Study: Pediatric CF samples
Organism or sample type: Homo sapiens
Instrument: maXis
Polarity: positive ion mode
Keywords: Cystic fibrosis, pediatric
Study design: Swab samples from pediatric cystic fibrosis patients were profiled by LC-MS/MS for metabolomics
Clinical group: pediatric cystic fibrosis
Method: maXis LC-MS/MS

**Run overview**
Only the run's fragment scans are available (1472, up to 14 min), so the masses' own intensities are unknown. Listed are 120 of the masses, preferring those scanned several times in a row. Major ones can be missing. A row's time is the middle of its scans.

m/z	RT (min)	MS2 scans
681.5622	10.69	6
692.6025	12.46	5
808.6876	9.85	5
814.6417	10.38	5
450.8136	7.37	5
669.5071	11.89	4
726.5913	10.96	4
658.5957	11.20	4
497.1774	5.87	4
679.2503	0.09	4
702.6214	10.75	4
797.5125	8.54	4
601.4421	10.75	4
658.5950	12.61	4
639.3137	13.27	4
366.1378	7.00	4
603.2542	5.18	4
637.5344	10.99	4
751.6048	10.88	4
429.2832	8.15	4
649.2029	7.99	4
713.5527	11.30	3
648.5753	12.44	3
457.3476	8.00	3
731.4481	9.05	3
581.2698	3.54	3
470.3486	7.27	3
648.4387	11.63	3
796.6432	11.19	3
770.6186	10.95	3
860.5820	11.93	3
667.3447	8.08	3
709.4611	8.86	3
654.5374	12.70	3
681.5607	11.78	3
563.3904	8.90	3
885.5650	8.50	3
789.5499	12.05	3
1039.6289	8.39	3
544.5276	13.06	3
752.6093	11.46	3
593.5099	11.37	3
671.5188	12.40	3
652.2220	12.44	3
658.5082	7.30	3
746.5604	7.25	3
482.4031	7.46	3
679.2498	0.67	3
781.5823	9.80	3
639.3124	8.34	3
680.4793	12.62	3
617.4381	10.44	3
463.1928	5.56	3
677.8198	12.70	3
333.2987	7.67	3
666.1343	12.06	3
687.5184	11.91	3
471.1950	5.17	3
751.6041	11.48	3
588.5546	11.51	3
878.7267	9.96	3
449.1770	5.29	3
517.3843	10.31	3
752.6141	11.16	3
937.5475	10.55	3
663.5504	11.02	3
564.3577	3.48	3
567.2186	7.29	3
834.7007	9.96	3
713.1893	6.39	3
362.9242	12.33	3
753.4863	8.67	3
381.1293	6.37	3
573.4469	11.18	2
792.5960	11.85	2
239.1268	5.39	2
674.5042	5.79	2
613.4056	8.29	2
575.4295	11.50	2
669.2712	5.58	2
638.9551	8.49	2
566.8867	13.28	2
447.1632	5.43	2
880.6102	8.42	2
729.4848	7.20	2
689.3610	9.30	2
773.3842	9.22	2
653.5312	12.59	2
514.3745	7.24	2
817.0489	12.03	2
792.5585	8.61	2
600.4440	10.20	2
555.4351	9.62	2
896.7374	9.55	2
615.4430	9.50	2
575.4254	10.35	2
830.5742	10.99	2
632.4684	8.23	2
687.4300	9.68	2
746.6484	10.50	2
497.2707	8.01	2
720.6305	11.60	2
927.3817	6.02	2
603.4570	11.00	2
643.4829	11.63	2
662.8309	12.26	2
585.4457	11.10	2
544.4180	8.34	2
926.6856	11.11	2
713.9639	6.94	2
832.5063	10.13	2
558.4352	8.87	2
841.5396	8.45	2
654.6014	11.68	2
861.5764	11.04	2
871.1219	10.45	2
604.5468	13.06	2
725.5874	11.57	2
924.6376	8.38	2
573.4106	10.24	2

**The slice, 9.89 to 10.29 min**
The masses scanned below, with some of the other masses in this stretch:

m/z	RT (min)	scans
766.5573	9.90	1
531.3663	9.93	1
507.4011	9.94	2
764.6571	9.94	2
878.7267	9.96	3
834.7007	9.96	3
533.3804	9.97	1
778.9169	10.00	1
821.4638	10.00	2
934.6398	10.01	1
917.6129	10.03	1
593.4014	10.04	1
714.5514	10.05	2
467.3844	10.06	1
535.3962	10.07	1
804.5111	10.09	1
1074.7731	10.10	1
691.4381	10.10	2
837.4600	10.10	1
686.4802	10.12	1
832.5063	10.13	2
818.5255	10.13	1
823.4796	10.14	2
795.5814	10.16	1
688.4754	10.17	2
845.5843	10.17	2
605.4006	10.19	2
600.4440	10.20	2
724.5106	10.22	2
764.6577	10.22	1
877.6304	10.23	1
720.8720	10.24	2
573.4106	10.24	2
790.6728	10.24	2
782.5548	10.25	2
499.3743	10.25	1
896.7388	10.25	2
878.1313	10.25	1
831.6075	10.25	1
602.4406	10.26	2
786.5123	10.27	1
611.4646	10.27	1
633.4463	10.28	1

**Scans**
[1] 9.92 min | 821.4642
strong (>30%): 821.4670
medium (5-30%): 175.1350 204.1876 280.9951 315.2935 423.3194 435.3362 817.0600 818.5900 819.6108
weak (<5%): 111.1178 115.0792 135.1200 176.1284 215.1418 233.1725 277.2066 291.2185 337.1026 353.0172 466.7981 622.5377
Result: Best ion formula, uncertain: C42H70NaO14+. This scan alone may not settle the call.

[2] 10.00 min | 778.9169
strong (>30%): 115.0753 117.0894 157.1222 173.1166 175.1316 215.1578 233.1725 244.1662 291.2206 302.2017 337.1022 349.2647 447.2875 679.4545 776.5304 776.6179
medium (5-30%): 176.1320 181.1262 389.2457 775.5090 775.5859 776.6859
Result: By mass alone: 157.1222 C9H17O2+, 115.0753 C6H11O2+. No confident formula. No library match.

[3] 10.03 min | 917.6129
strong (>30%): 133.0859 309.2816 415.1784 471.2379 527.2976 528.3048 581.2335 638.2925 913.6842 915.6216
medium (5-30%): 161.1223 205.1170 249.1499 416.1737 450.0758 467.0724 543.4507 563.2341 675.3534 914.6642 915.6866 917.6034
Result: By mass alone: 133.0859 C6H13O3+. No confident formula. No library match.

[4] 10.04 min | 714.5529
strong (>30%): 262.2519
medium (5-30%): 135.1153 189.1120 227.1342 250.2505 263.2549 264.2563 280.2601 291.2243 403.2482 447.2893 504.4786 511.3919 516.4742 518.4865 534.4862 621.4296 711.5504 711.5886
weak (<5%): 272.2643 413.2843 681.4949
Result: C40H76NO9+; most likely C40H75NO9 as [M+H]+. No structure assigned. Confidence 0.90. Likely class: Sphingolipids. This scan alone may not settle the call.
Peak assignments: 189.1120: C9H17O4+; 262.2519: C18H32N+; 504.4786: C33H62NO2+; 516.4742: C34H62NO2+; 534.4862: C34H64NO3+

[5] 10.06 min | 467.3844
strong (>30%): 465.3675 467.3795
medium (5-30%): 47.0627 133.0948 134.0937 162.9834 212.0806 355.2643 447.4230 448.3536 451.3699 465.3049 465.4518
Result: Best ion formula, uncertain: C30H52NaO2+. This scan alone may not settle the call.

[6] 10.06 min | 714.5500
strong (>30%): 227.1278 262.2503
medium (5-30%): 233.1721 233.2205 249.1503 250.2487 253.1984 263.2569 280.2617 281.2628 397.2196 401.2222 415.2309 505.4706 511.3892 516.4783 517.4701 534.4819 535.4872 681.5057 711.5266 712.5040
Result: Composition C40H76NO9+; not identified further. This scan alone may not settle the call.

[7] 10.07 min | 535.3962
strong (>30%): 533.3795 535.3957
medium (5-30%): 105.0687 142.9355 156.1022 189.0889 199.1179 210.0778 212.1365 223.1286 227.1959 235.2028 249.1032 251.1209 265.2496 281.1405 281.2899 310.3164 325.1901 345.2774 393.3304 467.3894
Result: By mass alone: 156.1022 C8H14NO2+, 105.0687 C8H9+. No confident formula. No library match.

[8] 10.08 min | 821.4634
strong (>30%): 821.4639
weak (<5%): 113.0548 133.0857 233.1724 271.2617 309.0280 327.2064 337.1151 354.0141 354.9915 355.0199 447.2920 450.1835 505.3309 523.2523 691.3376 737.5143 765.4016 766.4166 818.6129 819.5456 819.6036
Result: Best ion formula, uncertain: C42H70NaO14+. This scan alone may not settle the call.

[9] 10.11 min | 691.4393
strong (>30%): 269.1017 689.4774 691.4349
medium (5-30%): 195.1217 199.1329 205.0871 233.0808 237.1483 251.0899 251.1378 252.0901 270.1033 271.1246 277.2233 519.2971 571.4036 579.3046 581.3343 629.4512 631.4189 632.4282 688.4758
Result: Precursor loses C2H4O2 to 631.4189. No confident formula. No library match.

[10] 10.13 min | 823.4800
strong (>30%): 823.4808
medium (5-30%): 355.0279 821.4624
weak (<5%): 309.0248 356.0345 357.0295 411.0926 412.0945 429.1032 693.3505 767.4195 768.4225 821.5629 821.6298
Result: Best ion formula, uncertain: C42H72NaO14+. This scan alone may not settle the call. Confidence 0.81.
Peak assignments: 309.0248: C13H9O9+; 411.0926: C18H19O11+; 429.1032: C18H21O12+; 767.4195: C38H64NaO14+; 823.4808: precursor

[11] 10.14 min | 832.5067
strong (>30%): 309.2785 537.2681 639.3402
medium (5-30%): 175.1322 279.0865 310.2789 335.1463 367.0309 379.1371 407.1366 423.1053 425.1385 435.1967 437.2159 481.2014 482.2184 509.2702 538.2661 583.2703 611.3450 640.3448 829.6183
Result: No confident formula. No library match.

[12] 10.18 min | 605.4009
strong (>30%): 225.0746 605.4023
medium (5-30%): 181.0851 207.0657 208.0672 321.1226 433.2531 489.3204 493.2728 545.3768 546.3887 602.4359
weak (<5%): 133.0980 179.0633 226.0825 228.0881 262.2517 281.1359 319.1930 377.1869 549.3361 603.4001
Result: Best ion formula, uncertain: C33H58NaO8+. This scan alone may not settle the call. Confidence 0.76.
Peak assignments: 181.0851: C10H13O3+; 225.0746: C11H13O5+; 226.0825: C11H14O5+•; 281.1359: C13H22NaO5+; 433.2531: C23H38NaO6+; 545.3768: C31H54NaO6+; 549.3361: C29H50NaO8+; 605.4023: precursor

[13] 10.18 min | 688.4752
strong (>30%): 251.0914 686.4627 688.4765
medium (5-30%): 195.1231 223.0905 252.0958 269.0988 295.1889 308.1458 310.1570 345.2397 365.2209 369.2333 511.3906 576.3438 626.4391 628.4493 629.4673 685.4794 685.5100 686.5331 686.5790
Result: Best ion formula, uncertain: C40H66NO8+.

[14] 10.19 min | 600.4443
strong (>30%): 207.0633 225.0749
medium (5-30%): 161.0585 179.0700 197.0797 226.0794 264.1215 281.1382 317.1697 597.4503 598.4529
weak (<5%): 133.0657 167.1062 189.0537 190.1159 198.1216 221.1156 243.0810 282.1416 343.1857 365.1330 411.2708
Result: C33H62NO8+; most likely C33H58O8 as [M+NH4]+. No structure assigned. Confidence 0.78. Likely class: Carboxylic acids and derivatives.
Peak assignments: 161.0585: C10H9O2+; 179.0700: C10H11O3+; 189.0537: C11H9O3+; 197.0797: C10H13O4+; 225.0749: C11H13O5+; 264.1215: C14H18NO4+; 281.1382: C15H21O5+

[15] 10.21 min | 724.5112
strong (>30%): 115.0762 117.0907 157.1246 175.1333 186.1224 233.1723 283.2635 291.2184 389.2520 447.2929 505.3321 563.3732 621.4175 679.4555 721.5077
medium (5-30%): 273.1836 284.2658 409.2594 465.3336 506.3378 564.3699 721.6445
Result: Precursor loses C2H7N to 679.4555. By mass alone: 117.0907 C6H13O2+. No confident formula. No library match.

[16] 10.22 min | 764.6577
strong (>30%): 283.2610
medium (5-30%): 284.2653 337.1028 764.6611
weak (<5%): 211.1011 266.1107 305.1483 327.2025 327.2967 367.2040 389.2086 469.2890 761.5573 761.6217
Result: Tentatively CCCCCCCCCCCCCCCC(=O)OCCOCCOCCOCCOCCOCCOCCOCCCCCCCCCCCCC or a related isomer (C43H86O9, [M+NH4]+). Confidence 0.51.
Peak assignments: 283.2610: C18H35O2+; 764.6611: precursor

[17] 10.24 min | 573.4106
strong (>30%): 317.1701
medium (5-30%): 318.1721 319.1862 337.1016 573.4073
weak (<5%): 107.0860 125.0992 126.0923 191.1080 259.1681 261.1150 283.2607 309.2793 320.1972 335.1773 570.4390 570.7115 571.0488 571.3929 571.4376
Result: C33H58NaO6+; most likely C33H58O6 as [M+Na]+. No structure assigned. Confidence 0.75.
Peak assignments: 317.1701: C17H26NaO4+; 319.1862: C17H28NaO4+; 573.4073: precursor

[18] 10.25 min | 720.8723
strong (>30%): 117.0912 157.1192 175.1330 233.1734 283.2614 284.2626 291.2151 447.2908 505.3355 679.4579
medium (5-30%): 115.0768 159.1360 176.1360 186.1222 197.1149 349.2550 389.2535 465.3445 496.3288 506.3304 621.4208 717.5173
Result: By mass alone: 117.0912 C6H13O2+. No confident formula. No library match.

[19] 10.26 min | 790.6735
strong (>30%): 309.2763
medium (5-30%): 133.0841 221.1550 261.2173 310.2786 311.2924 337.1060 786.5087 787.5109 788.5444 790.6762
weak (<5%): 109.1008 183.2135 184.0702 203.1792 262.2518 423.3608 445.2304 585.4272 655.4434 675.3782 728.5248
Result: C45H92NO9+; most likely C45H88O9 as [M+NH4]+. No structure assigned. This scan alone may not settle the call. Confidence 0.74.
Ranked candidates for C45H88O9 [M+NH4]+: CCCCCCCCC=CCCCCCCCC(=O)OCCOCCOCCOCCOCCOCCOCCOCCCCCCCCCCCCC (in silico), p=0.15; none of these, p=0.85
Peak assignments: 109.1008: C8H13+; 203.1792: C15H23+; 309.2763: C20H37O2+; 311.2924: C20H39O2+; 790.6762: precursor

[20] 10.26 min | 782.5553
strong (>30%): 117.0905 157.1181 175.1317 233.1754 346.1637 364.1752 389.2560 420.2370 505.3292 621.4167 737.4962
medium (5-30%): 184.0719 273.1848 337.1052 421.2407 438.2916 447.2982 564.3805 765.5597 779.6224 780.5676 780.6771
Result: Precursor loses C2H7N to 737.4962. No confident formula. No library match.

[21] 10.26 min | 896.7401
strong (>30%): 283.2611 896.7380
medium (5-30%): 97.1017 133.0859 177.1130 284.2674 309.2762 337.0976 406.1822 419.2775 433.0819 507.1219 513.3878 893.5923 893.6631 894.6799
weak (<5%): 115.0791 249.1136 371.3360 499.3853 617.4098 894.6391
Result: By mass alone: 133.0859 C6H13O3+, 97.1017 C7H13+. No confident formula. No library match.

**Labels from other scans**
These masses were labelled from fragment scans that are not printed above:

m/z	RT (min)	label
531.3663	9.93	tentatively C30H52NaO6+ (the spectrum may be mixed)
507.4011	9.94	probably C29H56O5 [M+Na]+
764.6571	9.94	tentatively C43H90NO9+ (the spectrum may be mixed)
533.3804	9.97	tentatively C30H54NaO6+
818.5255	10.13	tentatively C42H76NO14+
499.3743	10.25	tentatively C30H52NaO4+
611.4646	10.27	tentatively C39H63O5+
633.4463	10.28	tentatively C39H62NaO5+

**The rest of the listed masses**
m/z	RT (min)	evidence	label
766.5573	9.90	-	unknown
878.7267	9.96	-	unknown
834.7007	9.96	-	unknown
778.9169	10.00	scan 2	unknown
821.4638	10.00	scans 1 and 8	tentatively C42H70NaO14+
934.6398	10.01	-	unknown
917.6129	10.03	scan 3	unknown
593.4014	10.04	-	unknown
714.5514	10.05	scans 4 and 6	probably C40H75NO9 [M+H]+
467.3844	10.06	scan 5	tentatively C30H52NaO2+
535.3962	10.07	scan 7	unknown
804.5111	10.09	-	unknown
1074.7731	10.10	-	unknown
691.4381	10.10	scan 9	unknown
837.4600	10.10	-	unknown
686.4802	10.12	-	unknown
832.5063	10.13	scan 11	unknown
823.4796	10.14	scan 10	tentatively C42H72NaO14+
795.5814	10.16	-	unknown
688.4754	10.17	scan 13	tentatively C40H66NO8+
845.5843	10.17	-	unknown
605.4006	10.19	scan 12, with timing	probably [M+Na]+ of the molecule that gives 600.4440 (C33H58O8)
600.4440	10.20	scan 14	probably C33H58O8 [M+NH4]+
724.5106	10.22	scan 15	unknown
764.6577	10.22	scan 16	tentatively CCCCCCCCCCCCCCCC(=O)OCCOCCOCCOCCOCCOCCOCCOCCCCCCCCCCCCC or an isomer, C43H86O9 [M+NH4]+, usually a lab contaminant
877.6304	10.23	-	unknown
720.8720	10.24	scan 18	unknown
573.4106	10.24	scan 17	probably C33H58O6 [M+Na]+
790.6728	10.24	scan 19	probably C45H88O9 [M+NH4]+
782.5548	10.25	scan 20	unknown
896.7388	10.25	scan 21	unknown
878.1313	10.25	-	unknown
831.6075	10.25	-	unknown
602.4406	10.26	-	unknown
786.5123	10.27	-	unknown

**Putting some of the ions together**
- At 10.20 min, 2 masses probably come from one molecule, C33H58O8: 600.4440 [M+NH4]+ and 605.4006 [M+Na]+.